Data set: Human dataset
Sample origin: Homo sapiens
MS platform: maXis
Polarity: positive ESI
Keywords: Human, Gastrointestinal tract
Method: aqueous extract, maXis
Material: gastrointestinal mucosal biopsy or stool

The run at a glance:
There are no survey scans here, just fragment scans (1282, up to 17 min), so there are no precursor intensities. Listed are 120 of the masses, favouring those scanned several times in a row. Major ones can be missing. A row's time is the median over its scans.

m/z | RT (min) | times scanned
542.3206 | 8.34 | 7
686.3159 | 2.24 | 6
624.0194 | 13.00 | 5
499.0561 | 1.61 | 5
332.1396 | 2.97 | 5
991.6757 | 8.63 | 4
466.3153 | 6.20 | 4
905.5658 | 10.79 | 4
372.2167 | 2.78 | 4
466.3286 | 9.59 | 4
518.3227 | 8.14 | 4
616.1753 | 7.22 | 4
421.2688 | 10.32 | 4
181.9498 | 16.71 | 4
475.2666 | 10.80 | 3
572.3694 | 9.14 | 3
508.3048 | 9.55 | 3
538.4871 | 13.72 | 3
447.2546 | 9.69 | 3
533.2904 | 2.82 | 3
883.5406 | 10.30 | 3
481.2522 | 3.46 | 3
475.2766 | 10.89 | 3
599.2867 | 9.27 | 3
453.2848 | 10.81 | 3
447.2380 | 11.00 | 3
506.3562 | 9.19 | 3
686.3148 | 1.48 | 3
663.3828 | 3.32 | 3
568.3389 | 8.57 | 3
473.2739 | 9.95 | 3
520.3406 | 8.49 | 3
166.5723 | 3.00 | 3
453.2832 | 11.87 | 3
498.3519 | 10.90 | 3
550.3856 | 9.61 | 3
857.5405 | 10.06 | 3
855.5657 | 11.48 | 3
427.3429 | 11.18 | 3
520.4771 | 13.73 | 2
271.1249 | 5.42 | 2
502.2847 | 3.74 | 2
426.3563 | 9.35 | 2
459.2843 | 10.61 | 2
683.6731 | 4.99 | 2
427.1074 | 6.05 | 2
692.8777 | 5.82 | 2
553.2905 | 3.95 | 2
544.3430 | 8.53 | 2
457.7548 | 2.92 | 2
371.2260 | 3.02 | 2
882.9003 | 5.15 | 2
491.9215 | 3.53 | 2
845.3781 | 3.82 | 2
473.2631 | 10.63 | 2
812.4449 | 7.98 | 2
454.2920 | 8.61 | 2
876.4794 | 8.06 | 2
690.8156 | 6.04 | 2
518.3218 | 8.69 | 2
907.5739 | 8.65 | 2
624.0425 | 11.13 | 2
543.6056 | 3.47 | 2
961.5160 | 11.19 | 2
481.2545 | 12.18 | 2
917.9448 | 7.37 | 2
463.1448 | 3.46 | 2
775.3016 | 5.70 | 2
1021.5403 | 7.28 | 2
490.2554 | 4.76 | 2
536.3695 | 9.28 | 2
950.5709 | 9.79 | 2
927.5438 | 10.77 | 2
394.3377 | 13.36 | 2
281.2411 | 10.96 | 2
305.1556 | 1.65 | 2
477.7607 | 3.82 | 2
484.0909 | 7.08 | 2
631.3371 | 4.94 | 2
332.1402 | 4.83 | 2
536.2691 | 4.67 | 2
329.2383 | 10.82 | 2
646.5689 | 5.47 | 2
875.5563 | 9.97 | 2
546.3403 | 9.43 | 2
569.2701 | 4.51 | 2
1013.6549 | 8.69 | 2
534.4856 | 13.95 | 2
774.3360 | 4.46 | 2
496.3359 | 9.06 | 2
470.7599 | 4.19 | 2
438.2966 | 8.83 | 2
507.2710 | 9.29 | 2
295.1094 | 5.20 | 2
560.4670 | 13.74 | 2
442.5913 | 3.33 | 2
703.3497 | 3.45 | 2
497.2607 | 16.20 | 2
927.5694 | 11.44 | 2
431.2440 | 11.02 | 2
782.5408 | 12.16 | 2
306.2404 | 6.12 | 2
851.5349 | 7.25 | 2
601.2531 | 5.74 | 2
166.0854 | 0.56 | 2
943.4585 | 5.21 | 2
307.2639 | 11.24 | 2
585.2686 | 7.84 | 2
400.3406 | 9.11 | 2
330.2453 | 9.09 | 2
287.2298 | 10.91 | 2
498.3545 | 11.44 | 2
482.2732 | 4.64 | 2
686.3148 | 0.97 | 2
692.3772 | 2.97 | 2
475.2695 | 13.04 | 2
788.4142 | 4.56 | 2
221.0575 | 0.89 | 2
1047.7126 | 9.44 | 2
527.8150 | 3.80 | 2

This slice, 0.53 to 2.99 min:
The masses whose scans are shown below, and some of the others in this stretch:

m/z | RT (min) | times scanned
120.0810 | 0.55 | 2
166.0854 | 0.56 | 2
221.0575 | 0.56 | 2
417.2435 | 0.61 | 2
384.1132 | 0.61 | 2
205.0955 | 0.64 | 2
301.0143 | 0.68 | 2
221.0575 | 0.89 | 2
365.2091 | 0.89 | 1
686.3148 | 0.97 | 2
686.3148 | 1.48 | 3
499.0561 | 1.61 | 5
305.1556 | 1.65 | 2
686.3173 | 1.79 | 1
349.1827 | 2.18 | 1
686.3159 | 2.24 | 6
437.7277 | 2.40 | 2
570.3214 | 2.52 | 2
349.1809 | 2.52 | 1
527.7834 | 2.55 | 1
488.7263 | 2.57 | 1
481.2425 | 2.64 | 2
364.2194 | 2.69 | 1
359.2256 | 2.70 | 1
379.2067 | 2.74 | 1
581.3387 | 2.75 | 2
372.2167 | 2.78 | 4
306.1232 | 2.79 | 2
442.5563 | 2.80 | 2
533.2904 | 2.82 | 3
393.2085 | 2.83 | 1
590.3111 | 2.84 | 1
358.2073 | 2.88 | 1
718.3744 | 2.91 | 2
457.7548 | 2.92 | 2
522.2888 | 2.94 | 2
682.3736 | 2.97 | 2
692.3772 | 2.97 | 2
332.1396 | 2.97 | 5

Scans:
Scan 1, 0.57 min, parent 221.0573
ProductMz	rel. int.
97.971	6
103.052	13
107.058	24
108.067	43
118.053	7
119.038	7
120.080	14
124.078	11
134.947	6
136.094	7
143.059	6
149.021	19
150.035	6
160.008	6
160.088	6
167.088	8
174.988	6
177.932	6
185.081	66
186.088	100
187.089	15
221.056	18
C10H10ClN4+; most likely C10H9ClN4 as [M+H]+. No structure assigned. A better scan would help confirm this. Estimated probability 0.74.
Structure candidates for C10H9ClN4 [M+H]+, most likely first:
  4-N-(6-chloropyridazin-3-yl)benzene-1,4-diamine, Nc1ccc(Nc2ccc(Cl)nn2)cc1 (0.16)
  not listed (0.84)
Peaks:
  221.056 C10H10ClN4+ precursor
  186.088 C10H10N4+•
  185.081 C10H9N4+ (loss of HCl)
  143.059 C9H7N2+ (loss of CH3ClN2)
  108.067 C6H8N2+•

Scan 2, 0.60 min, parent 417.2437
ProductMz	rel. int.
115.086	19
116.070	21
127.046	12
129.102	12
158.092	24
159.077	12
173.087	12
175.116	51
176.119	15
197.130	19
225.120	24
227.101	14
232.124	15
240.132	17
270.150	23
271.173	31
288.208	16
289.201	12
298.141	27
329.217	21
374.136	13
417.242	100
C17H33N6O6+; most likely C17H32N6O6 as [M+H]+. No structure assigned. Estimated probability 0.90. Class: Polypeptides. A better scan would help confirm this.
Peaks:
  417.242 C17H33N6O6+ precursor
  329.217 C15H29N4O4+ (loss of C2H4N2O2)
  271.173 C7H23N6O5+
  158.092 C6H12N3O2+
  116.070 C5H10NO2+
  115.086 C5H11N2O+

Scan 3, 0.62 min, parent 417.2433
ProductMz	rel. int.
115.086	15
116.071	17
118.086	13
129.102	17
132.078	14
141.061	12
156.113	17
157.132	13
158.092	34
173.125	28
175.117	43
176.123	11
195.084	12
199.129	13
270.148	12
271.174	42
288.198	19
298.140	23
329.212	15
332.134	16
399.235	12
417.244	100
C17H33N6O6+; most likely C17H32N6O6 as [M+H]+. No structure assigned. Estimated probability 0.87. Class: Polypeptides. A better scan would help confirm this.
Peaks:
  417.244 C17H33N6O6+ precursor
  399.235 C17H31N6O5+ (loss of H2O)
  329.212 C10H29N6O6+ (loss of C7H4)
  271.174 C12H23N4O3+
  199.129 C7H15N6O+
  195.084 C7H15O6+
  158.092 C6H12N3O2+
  157.132 C8H17N2O+
  156.113 C7H14N3O+
  118.086 C5H12NO2+
  116.071 C5H10NO2+
  115.086 C5H11N2O+

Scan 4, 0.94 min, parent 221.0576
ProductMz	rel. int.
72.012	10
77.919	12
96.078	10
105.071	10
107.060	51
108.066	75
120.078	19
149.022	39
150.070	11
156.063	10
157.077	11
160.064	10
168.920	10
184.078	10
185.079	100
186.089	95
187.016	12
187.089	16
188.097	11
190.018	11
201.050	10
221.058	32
The ion is C10H10ClN4+. A better scan would help confirm this. Some main peaks are unassigned, so the spectrum may be mixed.

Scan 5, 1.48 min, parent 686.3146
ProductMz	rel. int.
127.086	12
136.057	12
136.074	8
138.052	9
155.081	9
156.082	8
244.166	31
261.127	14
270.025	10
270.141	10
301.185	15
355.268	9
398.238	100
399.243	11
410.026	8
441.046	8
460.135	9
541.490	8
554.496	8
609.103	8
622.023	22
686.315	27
Ion formula probably C29H48N7O10S+. The call may need more than this one scan. Estimated probability 0.65.
Structure candidates for C29H47N7O10S [M+H]+, most likely first:
  CSCCC(NC(C)=O)C(=O)NC(CC(=O)O)C(=O)N1CCCC1C(=O)NCC(=O)N1CCCC1C(=O)NC(CCCCN)C(=O)O (in silico) (0.11)
  not listed (0.89)
Peaks:
  686.315 C29H48N7O10S+ precursor
  460.135 C18H26N3O9S+
  355.268 C18H35N4O3+
  301.185 C13H25N4O4+
  156.082 C8H14NS+
  155.081 C7H11N2O2+
  127.086 C6H11N2O+

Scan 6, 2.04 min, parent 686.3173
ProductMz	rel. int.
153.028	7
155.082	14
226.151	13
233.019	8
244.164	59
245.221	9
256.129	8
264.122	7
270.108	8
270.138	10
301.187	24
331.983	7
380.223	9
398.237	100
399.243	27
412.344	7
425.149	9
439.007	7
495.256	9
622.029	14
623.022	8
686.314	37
C29H48N7O10S+; most likely C29H47N7O10S as [M+H]+. No structure assigned. A better scan would help confirm this. Estimated probability 0.84.
Structure candidates for C29H47N7O10S [M+H]+, most likely first:
  CSCCC(NC(C)=O)C(=O)NC(CC(=O)O)C(=O)N1CCCC1C(=O)NCC(=O)N1CCCC1C(=O)NC(CCCCN)C(=O)O (in silico) (0.17)
  not listed (0.83)
Peaks:
  686.314 C29H48N7O10S+ precursor
  425.149 C18H25N4O6S+
  245.221 C13H29N2O2+
  244.164 C11H22N3O3+
  226.151 C6H20N5O4+
  155.082 C7H11N2O2+
  153.028 C6H5N2O3+

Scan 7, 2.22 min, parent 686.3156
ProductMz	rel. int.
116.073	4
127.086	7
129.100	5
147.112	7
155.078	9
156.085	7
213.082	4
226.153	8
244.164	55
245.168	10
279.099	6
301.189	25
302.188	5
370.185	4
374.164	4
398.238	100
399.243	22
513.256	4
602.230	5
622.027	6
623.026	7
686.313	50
C29H48N7O10S+; most likely C29H47N7O10S as [M+H]+. No structure assigned. Estimated probability 0.89.
Structure candidates for C29H47N7O10S [M+H]+, most likely first:
  CSCCC(NC(C)=O)C(=O)NC(CC(=O)O)C(=O)N1CCCC1C(=O)NCC(=O)N1CCCC1C(=O)NC(CCCCN)C(=O)O (in silico) (0.21)
  not listed (0.79)
Peaks:
  686.313 C29H48N7O10S+ precursor
  301.189 C18H25N2O2+
  244.164 C11H22N3O3+
  213.082 C4H13N4O6+
  147.112 C6H15N2O2+
  127.086 C6H11N2O+

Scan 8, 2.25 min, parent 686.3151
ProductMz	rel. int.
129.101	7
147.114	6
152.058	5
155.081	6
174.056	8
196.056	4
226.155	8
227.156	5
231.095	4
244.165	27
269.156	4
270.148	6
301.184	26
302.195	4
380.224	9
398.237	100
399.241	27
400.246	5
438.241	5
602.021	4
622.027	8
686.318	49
C29H48N7O10S+; most likely C29H47N7O10S as [M+H]+. No structure assigned. Estimated probability 0.89. Class: Polypeptides.
Structure candidates for C29H47N7O10S [M+H]+, most likely first:
  CSCCC(NC(C)=O)C(=O)NC(CC(=O)O)C(=O)N1CCCC1C(=O)NCC(=O)N1CCCC1C(=O)NC(CCCCN)C(=O)O (in silico) (0.21)
  not listed (0.79)
Peaks:
  686.318 C29H48N7O10S+ precursor
  244.165 C11H22N3O3+
  227.156 C12H23N2S+
  155.081 C7H11N2O2+

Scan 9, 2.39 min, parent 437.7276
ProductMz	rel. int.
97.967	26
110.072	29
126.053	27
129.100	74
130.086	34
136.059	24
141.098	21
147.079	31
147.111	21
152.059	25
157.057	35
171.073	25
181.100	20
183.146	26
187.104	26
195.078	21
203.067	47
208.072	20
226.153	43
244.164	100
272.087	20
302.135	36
Fragments with one fitting formula: 147.111 C6H15N2O2+.

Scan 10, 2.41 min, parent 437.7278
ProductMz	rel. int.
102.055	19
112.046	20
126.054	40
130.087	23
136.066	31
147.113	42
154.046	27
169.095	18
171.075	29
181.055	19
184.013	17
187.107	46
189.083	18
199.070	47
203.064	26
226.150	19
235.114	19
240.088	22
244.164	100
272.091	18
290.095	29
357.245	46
Fragments with one fitting formula: 130.087 C6H12NO2+, 102.055 C4H8NO2+.

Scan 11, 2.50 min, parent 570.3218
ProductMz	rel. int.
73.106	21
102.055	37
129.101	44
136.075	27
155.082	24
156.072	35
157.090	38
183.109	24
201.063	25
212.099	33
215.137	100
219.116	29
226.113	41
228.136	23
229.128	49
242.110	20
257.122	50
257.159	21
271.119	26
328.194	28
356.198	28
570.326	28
Ion formula probably C25H44N7O8+. A better scan would help confirm this. Estimated probability 0.55.
Peaks:
  570.326 C25H44N7O8+ precursor
  257.159 C11H21N4O3+
  229.128 C9H17N4O3+
  228.136 C15H18NO+
  226.113 C5H16N5O5+
  219.116 C17H15+
  215.137 C10H19N2O3+
  183.109 C4H15N4O4+
  136.075 C8H10NO+
  102.055 C4H8NO2+

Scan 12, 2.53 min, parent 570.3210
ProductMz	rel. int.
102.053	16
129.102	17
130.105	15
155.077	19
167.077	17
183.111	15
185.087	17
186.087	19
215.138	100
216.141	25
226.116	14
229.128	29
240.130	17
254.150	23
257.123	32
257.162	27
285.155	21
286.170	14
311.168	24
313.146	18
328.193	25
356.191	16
No confident match or formula.

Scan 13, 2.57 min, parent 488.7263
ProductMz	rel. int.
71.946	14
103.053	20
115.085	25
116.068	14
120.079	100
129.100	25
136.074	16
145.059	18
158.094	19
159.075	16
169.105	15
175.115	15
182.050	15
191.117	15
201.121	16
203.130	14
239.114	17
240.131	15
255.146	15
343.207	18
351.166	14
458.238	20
Fragments with one fitting formula: 145.059 C5H9N2O3+, 115.085 C5H11N2O+.

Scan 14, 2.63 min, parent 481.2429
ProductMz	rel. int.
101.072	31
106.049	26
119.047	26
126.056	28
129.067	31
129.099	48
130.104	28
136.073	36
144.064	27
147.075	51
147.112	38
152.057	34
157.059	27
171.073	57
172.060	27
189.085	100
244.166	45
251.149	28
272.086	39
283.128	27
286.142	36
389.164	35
Fragments with one fitting formula: 147.112 C6H15N2O2+, 147.075 C5H11N2O3+, 106.049 C3H8NO3+.

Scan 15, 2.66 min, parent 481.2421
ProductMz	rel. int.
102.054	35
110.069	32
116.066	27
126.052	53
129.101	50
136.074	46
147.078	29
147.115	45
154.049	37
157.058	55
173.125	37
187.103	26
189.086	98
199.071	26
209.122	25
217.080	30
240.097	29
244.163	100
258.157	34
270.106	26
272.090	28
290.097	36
Fragments with one fitting formula: 102.054 C4H8NO2+.

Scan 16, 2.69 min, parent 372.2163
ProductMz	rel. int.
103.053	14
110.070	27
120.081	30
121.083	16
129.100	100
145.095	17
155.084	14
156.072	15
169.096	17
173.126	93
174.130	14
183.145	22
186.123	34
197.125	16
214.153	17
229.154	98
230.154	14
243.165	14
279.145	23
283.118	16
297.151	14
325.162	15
Unknown.

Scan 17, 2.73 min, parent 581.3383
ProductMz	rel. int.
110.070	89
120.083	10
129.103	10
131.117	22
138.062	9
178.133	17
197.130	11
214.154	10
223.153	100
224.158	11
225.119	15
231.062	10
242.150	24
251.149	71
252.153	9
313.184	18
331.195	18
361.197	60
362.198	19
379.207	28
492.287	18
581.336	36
C26H45N8O7+; most likely C26H44N8O7 as [M+H]+. No structure assigned. Estimated probability 0.89. Class: Polypeptides.
Structure candidates for C26H44N8O7 [M+H]+, most likely first:
  CC(C)CC(NC(=O)C(N)Cc1cnc[nH]1)C(=O)NC(CCC(N)=O)C(=O)NC(CC(C)C)C(=O)NC(C)C(=O)O (in silico) (0.08)
  CC(C)CC(N)C(=O)NC(Cc1cnc[nH]1)C(=O)NC(CCC(N)=O)C(=O)NC(CC(C)C)C(=O)NC(C)C(=O)O (in silico) (0.04)
  not listed (0.88)
Peaks:
  581.336 C26H45N8O7+ precursor
  492.287 C23H38N7O5+ (loss of C3H7NO2)
  214.154 C10H20N3O2+
  178.133 C10H16N3+
  131.117 C6H15N2O+
  110.070 C5H8N3+

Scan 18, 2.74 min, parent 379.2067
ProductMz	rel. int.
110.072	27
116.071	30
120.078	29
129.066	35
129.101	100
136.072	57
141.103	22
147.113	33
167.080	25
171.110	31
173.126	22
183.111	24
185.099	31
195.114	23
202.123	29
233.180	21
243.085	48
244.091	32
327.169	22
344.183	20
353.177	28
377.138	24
Fragments with one fitting formula: 116.071 C5H10NO2+.

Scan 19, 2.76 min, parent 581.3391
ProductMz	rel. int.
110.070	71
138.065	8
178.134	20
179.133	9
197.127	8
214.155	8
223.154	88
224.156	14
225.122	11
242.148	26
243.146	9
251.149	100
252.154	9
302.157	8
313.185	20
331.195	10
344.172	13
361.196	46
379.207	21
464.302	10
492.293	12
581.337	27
C26H45N8O7+; most likely C26H44N8O7 as [M+H]+. No structure assigned. Estimated probability 0.89. Class: Polypeptides.
Structure candidates for C26H44N8O7 [M+H]+, most likely first:
  CC(C)CC(NC(=O)C(N)Cc1cnc[nH]1)C(=O)NC(CCC(N)=O)C(=O)NC(CC(C)C)C(=O)NC(C)C(=O)O (in silico) (0.08)
  CC(C)CC(N)C(=O)NC(Cc1cnc[nH]1)C(=O)NC(CCC(N)=O)C(=O)NC(CC(C)C)C(=O)NC(C)C(=O)O (in silico) (0.04)
  not listed (0.88)
Peaks:
  581.337 C26H45N8O7+ precursor
  464.302 C20H42N5O7+
  242.148 C11H20N3O3+
  225.122 C11H17N2O3+
  214.155 C10H20N3O2+
  197.127 C10H17N2O2+
  178.134 C10H16N3+
  138.065 C6H8N3O+
  110.070 C5H8N3+

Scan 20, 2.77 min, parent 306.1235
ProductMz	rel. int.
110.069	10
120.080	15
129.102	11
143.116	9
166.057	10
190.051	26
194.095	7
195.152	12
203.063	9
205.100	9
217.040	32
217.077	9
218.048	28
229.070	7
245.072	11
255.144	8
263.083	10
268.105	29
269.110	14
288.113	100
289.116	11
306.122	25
Ion formula probably C18H16N3O2+. Estimated probability 0.54.
Peaks:
  306.122 C18H16N3O2+ precursor
  288.113 C18H14N3O+ (loss of H2O)
  268.105 C15H14N3O2+ (loss of C3H2)
  205.100 C16H13+
  194.095 C14H12N+

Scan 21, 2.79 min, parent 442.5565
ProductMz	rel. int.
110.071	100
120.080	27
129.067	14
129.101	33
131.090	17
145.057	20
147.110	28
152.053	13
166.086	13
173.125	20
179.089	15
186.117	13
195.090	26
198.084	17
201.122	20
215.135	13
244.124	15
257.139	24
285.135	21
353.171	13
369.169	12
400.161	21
No annotation.

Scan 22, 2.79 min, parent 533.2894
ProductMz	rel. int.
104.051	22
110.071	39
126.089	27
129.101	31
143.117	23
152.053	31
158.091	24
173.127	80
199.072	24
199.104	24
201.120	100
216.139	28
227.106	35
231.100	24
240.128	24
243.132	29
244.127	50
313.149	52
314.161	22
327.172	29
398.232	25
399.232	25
Ion formula probably C22H41N6O9+. A better scan would help confirm this. Estimated probability 0.62.
Peaks:
  240.128 C6H18N5O5+
  231.100 C14H15O3+
  227.106 C15H15O2+
  199.104 C7H13N5O2+•
  199.072 C9H7N6+
  173.127 C8H17N2O2+
  158.091 C6H12N3O2+
  143.117 C7H15N2O+
  110.071 C5H8N3+

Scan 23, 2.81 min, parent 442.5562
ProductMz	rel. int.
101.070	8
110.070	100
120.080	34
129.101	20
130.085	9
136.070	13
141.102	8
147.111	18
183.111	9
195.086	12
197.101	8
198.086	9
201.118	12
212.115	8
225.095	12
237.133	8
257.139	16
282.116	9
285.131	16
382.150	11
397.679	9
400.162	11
Fragments with one fitting formula: 147.111 C6H15N2O2+, 110.070 C5H8N3+, 101.070 C4H9N2O+.

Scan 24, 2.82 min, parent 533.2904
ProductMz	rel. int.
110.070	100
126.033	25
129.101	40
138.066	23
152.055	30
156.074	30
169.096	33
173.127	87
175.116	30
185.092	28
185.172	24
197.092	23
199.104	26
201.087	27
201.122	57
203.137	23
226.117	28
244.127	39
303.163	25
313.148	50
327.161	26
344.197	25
Ion formula probably C22H41N6O9+. A better scan would help confirm this. Estimated probability 0.66.
Peaks:
  303.163 C12H23N4O5+
  244.127 C10H18N3O4+
  226.117 C10H16N3O3+
  201.122 C9H17N2O3+
  199.104 C4H15N4O5+
  197.092 C9H13N2O3+
  185.092 C8H13N2O3+
  173.127 C8H17N2O2+
  169.096 C8H13N2O2+
  138.066 C6H8N3O+
  110.070 C5H8N3+

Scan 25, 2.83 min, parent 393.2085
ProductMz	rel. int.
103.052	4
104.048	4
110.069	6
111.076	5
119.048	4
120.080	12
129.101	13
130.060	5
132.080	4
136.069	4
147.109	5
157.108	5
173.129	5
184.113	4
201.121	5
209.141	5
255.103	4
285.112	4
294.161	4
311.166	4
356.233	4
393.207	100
Fragments with one fitting formula: 132.080 C9H10N+.

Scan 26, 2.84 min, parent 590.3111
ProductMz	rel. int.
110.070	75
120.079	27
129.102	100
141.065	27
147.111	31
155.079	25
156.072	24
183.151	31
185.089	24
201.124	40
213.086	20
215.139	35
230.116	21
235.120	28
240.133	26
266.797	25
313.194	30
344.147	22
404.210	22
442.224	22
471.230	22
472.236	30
Fragments with one fitting formula: 147.111 C6H15N2O2+, 141.065 C6H9N2O2+.

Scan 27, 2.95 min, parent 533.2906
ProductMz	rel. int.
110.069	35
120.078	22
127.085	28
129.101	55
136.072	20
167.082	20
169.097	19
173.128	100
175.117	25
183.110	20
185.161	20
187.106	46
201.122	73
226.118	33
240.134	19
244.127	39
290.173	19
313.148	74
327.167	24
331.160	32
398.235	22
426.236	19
C22H41N6O9+; most likely C22H40N6O9 as [M+H]+. No structure assigned. Estimated probability 0.71.
Peaks:
  398.235 C17H36NO9+
  331.160 C13H23N4O6+
  290.173 C17H24NO3+
  244.127 C10H18N3O4+
  240.134 C11H18N3O3+
  226.118 C10H16N3O3+
  201.122 C9H17N2O3+
  187.106 C8H15N2O3+
  183.110 C7H13N5O+•
  175.117 C6H15N4O2+
  173.128 C8H17N2O2+
  169.097 C8H13N2O2+
  167.082 C8H11N2O2+

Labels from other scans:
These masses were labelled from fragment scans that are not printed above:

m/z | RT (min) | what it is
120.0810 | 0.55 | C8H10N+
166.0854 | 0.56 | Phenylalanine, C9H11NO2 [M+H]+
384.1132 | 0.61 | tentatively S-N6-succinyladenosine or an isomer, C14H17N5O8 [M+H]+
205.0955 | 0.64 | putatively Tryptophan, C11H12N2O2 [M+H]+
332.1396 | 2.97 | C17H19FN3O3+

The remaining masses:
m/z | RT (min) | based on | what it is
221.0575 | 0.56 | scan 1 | probably C10H9ClN4 [M+H]+
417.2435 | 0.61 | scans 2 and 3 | probably C17H32N6O6 [M+H]+
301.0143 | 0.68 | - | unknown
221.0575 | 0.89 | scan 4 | probably C10H10ClN4+ (the spectrum may be mixed)
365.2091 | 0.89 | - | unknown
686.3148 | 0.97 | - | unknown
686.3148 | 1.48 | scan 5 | tentatively C29H48N7O10S+
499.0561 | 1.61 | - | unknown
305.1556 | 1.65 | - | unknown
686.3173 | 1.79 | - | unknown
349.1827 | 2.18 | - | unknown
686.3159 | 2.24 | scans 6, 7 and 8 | probably C29H47N7O10S [M+H]+
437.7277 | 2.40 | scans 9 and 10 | unknown
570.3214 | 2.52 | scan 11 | tentatively C25H44N7O8+
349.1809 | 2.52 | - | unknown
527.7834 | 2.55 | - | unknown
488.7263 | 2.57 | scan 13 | unknown
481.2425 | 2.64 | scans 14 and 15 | unknown
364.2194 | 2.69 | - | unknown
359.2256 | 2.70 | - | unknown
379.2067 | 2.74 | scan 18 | unknown
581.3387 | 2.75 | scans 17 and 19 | probably C26H44N8O7 [M+H]+
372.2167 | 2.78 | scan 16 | unknown
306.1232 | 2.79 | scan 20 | tentatively C18H16N3O2+
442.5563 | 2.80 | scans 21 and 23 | unknown
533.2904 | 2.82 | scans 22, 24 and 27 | probably C22H40N6O9 [M+H]+
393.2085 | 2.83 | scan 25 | unknown
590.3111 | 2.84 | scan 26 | unknown
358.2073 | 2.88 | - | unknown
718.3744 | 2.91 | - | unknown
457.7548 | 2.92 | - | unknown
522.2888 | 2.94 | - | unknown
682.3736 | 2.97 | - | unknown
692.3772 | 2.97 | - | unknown